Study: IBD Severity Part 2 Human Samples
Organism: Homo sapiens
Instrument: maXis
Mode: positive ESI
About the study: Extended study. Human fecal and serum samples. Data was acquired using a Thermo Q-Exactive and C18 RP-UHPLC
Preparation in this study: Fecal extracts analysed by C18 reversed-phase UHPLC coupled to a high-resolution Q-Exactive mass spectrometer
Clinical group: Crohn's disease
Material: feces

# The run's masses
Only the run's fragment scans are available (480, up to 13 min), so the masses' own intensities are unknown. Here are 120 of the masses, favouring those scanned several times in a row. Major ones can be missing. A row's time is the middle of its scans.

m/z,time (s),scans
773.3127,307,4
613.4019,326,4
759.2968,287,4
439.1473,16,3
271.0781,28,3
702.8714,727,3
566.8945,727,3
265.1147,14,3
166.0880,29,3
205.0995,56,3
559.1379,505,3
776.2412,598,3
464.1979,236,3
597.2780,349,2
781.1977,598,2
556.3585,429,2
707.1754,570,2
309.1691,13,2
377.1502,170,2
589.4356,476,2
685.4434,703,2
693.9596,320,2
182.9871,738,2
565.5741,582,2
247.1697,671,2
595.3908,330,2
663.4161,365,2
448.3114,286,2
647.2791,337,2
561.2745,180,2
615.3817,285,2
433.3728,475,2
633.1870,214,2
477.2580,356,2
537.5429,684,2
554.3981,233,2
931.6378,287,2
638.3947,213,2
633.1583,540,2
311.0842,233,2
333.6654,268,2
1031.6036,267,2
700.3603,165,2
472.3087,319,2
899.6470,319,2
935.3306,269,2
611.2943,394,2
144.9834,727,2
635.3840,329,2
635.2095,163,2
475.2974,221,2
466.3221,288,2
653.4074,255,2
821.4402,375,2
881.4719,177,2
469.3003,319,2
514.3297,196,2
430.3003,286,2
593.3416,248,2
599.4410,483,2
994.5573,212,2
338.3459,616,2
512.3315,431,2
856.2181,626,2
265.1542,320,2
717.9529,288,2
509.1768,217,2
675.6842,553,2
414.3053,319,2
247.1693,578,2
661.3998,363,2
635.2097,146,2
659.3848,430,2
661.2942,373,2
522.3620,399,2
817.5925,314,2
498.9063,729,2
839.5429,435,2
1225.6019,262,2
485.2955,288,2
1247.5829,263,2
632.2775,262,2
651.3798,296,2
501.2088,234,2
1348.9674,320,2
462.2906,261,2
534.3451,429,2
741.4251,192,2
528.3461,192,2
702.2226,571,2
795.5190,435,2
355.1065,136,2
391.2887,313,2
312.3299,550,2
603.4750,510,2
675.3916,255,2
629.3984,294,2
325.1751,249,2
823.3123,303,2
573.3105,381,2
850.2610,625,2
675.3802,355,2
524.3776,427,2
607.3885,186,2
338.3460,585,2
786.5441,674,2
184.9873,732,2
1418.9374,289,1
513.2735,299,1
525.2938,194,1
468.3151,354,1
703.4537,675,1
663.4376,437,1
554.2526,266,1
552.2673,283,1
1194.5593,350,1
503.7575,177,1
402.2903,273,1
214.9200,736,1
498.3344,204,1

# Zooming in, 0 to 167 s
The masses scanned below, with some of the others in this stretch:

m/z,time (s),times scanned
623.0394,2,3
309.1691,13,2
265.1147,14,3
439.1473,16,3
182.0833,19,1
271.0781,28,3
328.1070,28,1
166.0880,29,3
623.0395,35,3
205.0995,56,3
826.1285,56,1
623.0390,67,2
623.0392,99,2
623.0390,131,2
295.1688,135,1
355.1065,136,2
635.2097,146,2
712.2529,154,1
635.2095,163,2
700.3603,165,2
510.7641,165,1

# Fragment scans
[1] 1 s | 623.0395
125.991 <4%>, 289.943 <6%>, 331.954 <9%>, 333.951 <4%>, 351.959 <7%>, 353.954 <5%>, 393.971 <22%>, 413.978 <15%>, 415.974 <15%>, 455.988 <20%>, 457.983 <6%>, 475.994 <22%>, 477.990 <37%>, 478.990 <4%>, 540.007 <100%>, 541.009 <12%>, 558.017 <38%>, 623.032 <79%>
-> Reads as inorganic or metal-containing ion. A better scan would help confirm this.

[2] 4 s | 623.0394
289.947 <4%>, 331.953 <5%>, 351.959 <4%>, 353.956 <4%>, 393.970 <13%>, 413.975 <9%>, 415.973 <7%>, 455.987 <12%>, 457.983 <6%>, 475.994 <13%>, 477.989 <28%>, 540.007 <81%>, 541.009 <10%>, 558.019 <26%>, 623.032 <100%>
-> Reads as inorganic or metal-containing ion. A better scan would help confirm this.

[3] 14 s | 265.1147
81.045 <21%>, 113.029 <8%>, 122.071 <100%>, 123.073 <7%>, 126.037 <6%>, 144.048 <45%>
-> Best ion formula, uncertain: C12H17N4OS+. A better scan would help confirm this.
Annotated peaks: m/z 81.045 C4H5N2+ | m/z 122.071 C6H8N3+ | m/z 126.037 C6H8NS+ | m/z 144.048 C6H10NOS+

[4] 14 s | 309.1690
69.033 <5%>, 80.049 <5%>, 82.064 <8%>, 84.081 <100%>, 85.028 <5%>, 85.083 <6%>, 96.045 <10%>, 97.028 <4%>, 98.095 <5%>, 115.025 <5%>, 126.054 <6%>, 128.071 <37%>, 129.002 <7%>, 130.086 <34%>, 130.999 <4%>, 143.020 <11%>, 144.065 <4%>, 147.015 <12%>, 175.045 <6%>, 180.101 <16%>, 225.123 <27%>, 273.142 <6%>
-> [M+H]+ of C12H24N2O7, probably fructosyl-lysine, NC(CCCCNCC(=O)C(O)C(O)C(O)CO)C(=O)O. A better scan would help confirm this.
Ranked candidates for C12H24N2O7 [M+H]+: fructosyl-lysine, NC(CCCCNCC(=O)C(O)C(O)C(O)CO)C(=O)O, p=0.74 | not listed, p=0.26
Annotated peaks: m/z 69.033 C4H5O+ | m/z 80.049 C5H6N+ | m/z 82.064 C5H8N+ | m/z 84.081 C5H10N+ | m/z 85.028 C4H5O2+ | m/z 96.045 C5H6NO+ | m/z 97.028 C5H5O2+ | m/z 98.095 C6H12N+ | m/z 126.054 C6H8NO2+ | m/z 128.071 C6H10NO2+ | m/z 130.086 C6H12NO2+ (*CCCCC(N)C(=O)O) | m/z 144.065 C6H10NO3+ | m/z 180.101 C10H14NO2+ | m/z 225.123 C11H17N2O3+ | m/z 273.142 C12H21N2O5+ (2 H2O lost)

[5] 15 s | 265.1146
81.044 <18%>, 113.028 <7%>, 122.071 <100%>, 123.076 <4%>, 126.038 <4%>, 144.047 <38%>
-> Best ion formula, uncertain: C12H17N4OS+. A better scan would help confirm this.
Annotated peaks: m/z 81.044 C4H5N2+ | m/z 122.071 C6H8N3+ | m/z 126.038 C6H8NS+ | m/z 144.047 C6H10NOS+

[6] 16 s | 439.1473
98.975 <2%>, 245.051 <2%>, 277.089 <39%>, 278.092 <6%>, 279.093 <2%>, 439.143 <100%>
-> Best ion formula, uncertain: C15H28NaO13+. A better scan would help confirm this.
Annotated peaks: m/z 245.051 C6H13O10+ | m/z 277.089 C9H18NaO8+ | m/z 439.143 C15H28NaO13+ (precursor)

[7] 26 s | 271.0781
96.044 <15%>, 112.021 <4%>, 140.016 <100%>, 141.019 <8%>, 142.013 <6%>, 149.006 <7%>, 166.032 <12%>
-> [M+H]+ of C11H14N2O4S; best candidate, uncertain: 3-(Cystein-S-yl)paracetamol, CC(=O)Nc1ccc(O)c(SCC(N)C(=O)O)c1. A better scan would help confirm this.
Ranked candidates for C11H14N2O4S [M+H]+: 3-(Cystein-S-yl)paracetamol, CC(=O)Nc1ccc(O)c(SCC(N)C(=O)O)c1, p=0.69 | not listed, p=0.31
Annotated peaks: m/z 96.044 C5H6NO+ | m/z 112.021 C5H6NS+ | m/z 140.016 C6H6NOS+ | m/z 142.013 C5H4NO4+ | m/z 149.006 C8H5OS+ | m/z 166.032 C8H8NOS+

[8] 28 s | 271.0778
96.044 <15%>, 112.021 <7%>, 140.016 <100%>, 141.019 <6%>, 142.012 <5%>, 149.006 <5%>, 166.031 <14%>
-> [M+H]+ of C11H14N2O4S, probably 3-(Cystein-S-yl)paracetamol, CC(=O)Nc1ccc(O)c(SCC(N)C(=O)O)c1.
Ranked candidates for C11H14N2O4S [M+H]+: 3-(Cystein-S-yl)paracetamol, CC(=O)Nc1ccc(O)c(SCC(N)C(=O)O)c1, p=0.75 | not listed, p=0.25
Annotated peaks: m/z 96.044 C5H6NO+ | m/z 112.021 C5H6NS+ | m/z 140.016 C6H6NOS+ | m/z 142.012 C5H4NO4+ | m/z 149.006 C8H5OS+ | m/z 166.031 C8H8NOS+

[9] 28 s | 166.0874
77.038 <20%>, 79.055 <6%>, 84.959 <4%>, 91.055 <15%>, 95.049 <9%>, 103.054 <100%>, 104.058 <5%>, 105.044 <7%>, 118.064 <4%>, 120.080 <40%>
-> [M+H]+ of C9H11NO2; best candidate, uncertain: Phenylalanine, NC(Cc1ccccc1)C(=O)O.
Ranked candidates for C9H11NO2 [M+H]+: Phenylalanine, NC(Cc1ccccc1)C(=O)O, p=0.67 | not listed, p=0.33
Annotated peaks: m/z 77.038 C6H5+ (C3H7NO2 lost) | m/z 79.055 C6H7+ (C3H5NO2 lost) | m/z 91.055 C7H7+ (C2H5NO2 lost) | m/z 95.049 C6H7O+ (C3H5NO lost) | m/z 103.054 C8H7+ (CH5NO2 lost) | m/z 118.064 C8H8N+ (CH4O2 lost) | m/z 120.080 C8H10N+ (CH2O2 lost)

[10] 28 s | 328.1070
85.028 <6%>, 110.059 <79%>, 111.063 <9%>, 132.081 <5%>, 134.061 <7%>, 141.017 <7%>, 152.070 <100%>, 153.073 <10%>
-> Tentatively CC(=O)Nc1ccccc1OC1OC(C(=O)O)C(O)C(O)C1O or a related isomer (C14H17NO8, [M+H]+).
Annotated peaks: m/z 85.028 C4H5O2+ | m/z 110.059 C6H8NO+ | m/z 132.081 C9H10N+ | m/z 134.061 C8H8NO+ | m/z 141.017 C6H5O4+ | m/z 152.070 C8H10NO2+

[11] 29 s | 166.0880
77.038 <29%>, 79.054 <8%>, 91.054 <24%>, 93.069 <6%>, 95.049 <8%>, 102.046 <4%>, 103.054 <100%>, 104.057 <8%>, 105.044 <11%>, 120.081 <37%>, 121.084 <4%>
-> [M+H]+ of C9H11NO2; best candidate, uncertain: Phenylalanine, NC(Cc1ccccc1)C(=O)O.
Ranked candidates for C9H11NO2 [M+H]+: Phenylalanine, NC(Cc1ccccc1)C(=O)O, p=0.67 | not listed, p=0.33
Annotated peaks: m/z 77.038 C6H5+ (C3H7NO2 lost) | m/z 79.054 C6H7+ (C3H5NO2 lost) | m/z 91.054 C7H7+ (C2H5NO2 lost) | m/z 93.069 C7H9+ (C2H3NO2 lost) | m/z 95.049 C6H7O+ (C3H5NO lost) | m/z 103.054 C8H7+ (CH5NO2 lost) | m/z 120.081 C8H10N+ (CH2O2 lost)

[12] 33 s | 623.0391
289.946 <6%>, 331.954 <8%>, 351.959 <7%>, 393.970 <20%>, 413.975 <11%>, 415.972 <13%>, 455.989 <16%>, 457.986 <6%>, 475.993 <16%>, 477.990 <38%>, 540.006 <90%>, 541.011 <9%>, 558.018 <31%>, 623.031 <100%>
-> Reads as inorganic or metal-containing ion. A better scan would help confirm this.

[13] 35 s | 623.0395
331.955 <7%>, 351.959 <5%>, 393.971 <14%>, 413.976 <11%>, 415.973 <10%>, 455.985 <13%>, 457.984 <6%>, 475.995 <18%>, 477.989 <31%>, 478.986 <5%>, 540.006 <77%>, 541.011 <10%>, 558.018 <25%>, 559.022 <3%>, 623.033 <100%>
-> Reads as inorganic or metal-containing ion. A better scan would help confirm this.

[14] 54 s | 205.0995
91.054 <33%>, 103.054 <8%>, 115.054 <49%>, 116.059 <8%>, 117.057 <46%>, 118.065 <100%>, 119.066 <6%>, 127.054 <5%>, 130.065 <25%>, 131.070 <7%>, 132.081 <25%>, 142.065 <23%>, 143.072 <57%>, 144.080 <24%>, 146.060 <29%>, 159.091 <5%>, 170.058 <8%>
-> [M+H]+ of C11H12N2O2; best candidate, uncertain: Tryptophan, NC(Cc1c[nH]c2ccccc12)C(=O)O.
Ranked candidates for C11H12N2O2 [M+H]+: Tryptophan, NC(Cc1c[nH]c2ccccc12)C(=O)O, p=0.51 | not listed, p=0.49
Annotated peaks: m/z 91.054 C7H7+ | m/z 103.054 C8H7+ | m/z 115.054 C9H7+ (C2H6N2O2 lost) | m/z 118.065 C8H8N+ (C3H5NO2 lost) | m/z 127.054 C10H7+ (CH6N2O2 lost) | m/z 130.065 C9H8N+ (C2H5NO2 lost) | m/z 132.081 C9H10N+ (C2H3NO2 lost) | m/z 142.065 C10H8N+ (CH5NO2 lost) | m/z 144.080 C10H10N+ (CH3NO2 lost) | m/z 146.060 C9H8NO+ (C2H5NO lost) | m/z 159.091 C10H11N2+ (CH2O2 lost) | m/z 170.058 C11H8NO+ (H2O + NH3 lost)

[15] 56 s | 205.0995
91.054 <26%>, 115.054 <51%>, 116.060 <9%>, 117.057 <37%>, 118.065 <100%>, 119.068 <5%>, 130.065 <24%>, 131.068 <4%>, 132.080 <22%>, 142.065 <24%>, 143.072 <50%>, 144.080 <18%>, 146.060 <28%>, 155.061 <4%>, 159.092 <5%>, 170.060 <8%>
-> [M+H]+ of C11H12N2O2; best candidate, uncertain: Tryptophan, NC(Cc1c[nH]c2ccccc12)C(=O)O.
Ranked candidates for C11H12N2O2 [M+H]+: Tryptophan, NC(Cc1c[nH]c2ccccc12)C(=O)O, p=0.51 | not listed, p=0.49
Annotated peaks: m/z 91.054 C7H7+ | m/z 115.054 C9H7+ (C2H6N2O2 lost) | m/z 118.065 C8H8N+ (C3H5NO2 lost) | m/z 130.065 C9H8N+ (C2H5NO2 lost) | m/z 132.080 C9H10N+ (C2H3NO2 lost) | m/z 142.065 C10H8N+ (CH5NO2 lost) | m/z 144.080 C10H10N+ (CH3NO2 lost) | m/z 146.060 C9H8NO+ (C2H5NO lost) | m/z 155.061 C10H7N2+ | m/z 159.092 C10H11N2+ (CH2O2 lost) | m/z 170.060 C11H8NO+ (H2O + NH3 lost)

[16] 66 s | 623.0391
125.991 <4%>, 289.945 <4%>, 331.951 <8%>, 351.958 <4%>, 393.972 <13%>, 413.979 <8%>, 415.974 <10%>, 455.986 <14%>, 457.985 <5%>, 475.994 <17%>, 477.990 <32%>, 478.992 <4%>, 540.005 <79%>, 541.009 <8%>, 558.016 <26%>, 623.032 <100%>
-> Reads as inorganic or metal-containing ion. A better scan would help confirm this.

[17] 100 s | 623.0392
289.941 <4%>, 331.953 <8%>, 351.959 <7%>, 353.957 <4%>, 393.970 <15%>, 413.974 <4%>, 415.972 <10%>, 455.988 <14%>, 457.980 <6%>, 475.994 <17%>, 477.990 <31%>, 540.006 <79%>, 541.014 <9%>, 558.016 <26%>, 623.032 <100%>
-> Reads as inorganic or metal-containing ion. A better scan would help confirm this.

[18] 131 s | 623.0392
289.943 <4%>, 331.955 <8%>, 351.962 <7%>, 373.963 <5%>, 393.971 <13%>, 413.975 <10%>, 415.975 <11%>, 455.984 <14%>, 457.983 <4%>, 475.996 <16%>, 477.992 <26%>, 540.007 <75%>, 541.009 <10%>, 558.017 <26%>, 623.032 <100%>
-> Reads as inorganic or metal-containing ion. A better scan would help confirm this.

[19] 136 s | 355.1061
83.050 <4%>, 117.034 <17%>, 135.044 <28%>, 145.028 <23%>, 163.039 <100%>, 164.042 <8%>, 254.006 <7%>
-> [M+H]+ of C16H18O9, probably Chlorogenic Acid, O=C(C=Cc1ccc(O)c(O)c1)OC1CC(O)(C(=O)O)CC(O)C1O. Class: Cinnamic acids and derivatives.
Ranked candidates for C16H18O9 [M+H]+: Chlorogenic Acid, O=C(C=Cc1ccc(O)c(O)c1)OC1CC(O)(C(=O)O)CC(O)C1O, p=0.86 | Cryptochlorogenic acid, O=C(C=Cc1ccc(O)c(O)c1)OC1C(O)CC(O)(C(=O)O)CC1O, p=0.04 | not listed, p=0.10
Annotated peaks: m/z 83.050 C5H7O+ | m/z 117.034 C8H5O+ | m/z 135.044 C8H7O2+ (*C=Cc1ccc(O)c(O)c1) | m/z 145.028 C9H5O2+ | m/z 163.039 C9H7O3+ caffeoyl acylium

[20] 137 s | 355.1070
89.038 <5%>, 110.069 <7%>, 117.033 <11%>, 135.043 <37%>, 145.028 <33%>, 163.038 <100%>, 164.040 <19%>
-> [M+H]+ of C16H18O9, probably Chlorogenic Acid, O=C(C=Cc1ccc(O)c(O)c1)OC1CC(O)(C(=O)O)CC(O)C1O.
Ranked candidates for C16H18O9 [M+H]+: Chlorogenic Acid, O=C(C=Cc1ccc(O)c(O)c1)OC1CC(O)(C(=O)O)CC(O)C1O, p=0.86 | Cryptochlorogenic acid, O=C(C=Cc1ccc(O)c(O)c1)OC1C(O)CC(O)(C(=O)O)CC1O, p=0.04 | not listed, p=0.10
Annotated peaks: m/z 89.038 C7H5+ | m/z 117.033 C8H5O+ | m/z 135.043 C8H7O2+ (*C=Cc1ccc(O)c(O)c1) | m/z 145.028 C9H5O2+ | m/z 163.038 C9H7O3+ caffeoyl acylium

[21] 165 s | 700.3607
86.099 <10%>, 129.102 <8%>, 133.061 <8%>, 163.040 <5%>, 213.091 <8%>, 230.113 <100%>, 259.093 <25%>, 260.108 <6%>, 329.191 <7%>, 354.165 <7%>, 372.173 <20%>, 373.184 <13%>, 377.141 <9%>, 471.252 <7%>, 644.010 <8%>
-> C30H50N7O12+; most likely C30H49N7O12 as [M+H]+. No structure assigned. A better scan would help confirm this.
Ranked candidates for C30H49N7O12 [M+H]+: CCC(C)C(NC(=O)C(CCC(=O)O)NC(=O)C(N)CCC(=O)O)C(=O)NC(C(=O)N1CCCC1C(=O)NC(CC(N)=O)C(=O)O)C(C)C, p=0.35 | not listed, p=0.65
Annotated peaks: m/z 129.102 C6H13N2O+ | m/z 133.061 C4H9N2O3+ | m/z 163.040 C9H7O3+

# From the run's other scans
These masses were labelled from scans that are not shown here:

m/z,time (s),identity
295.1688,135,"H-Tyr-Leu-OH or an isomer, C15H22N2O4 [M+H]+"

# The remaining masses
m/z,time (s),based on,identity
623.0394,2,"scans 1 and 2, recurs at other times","probably an inorganic or metal-containing ion (perhaps background, or a peak's tail)"
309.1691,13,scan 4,"likely fructosyl-lysine, C12H24N2O7 [M+H]+"
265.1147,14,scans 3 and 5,tentatively C12H17N4OS+
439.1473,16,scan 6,tentatively C15H28NaO13+
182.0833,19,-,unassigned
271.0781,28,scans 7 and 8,"likely 3-(Cystein-S-yl)paracetamol, C11H14N2O4S [M+H]+"
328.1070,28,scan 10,"tentatively CC(=O)Nc1ccccc1OC1OC(C(=O)O)C(O)C(O)C1O or an isomer, C14H17NO8 [M+H]+"
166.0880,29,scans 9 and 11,"tentatively Phenylalanine, C9H11NO2 [M+H]+"
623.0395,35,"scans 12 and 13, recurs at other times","probably an inorganic or metal-containing ion (perhaps background, or a peak's tail)"
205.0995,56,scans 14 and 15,"tentatively Tryptophan, C11H12N2O2 [M+H]+"
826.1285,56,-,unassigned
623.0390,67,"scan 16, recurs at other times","probably an inorganic or metal-containing ion (perhaps background, or a peak's tail)"
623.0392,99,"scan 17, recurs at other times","probably an inorganic or metal-containing ion (perhaps background, or a peak's tail)"
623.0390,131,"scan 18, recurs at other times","probably an inorganic or metal-containing ion (perhaps background, or a peak's tail)"
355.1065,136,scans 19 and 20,"likely Chlorogenic Acid, C16H18O9 [M+H]+"
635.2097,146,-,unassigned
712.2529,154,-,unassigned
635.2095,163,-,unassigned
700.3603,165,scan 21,probably C30H49N7O12 [M+H]+
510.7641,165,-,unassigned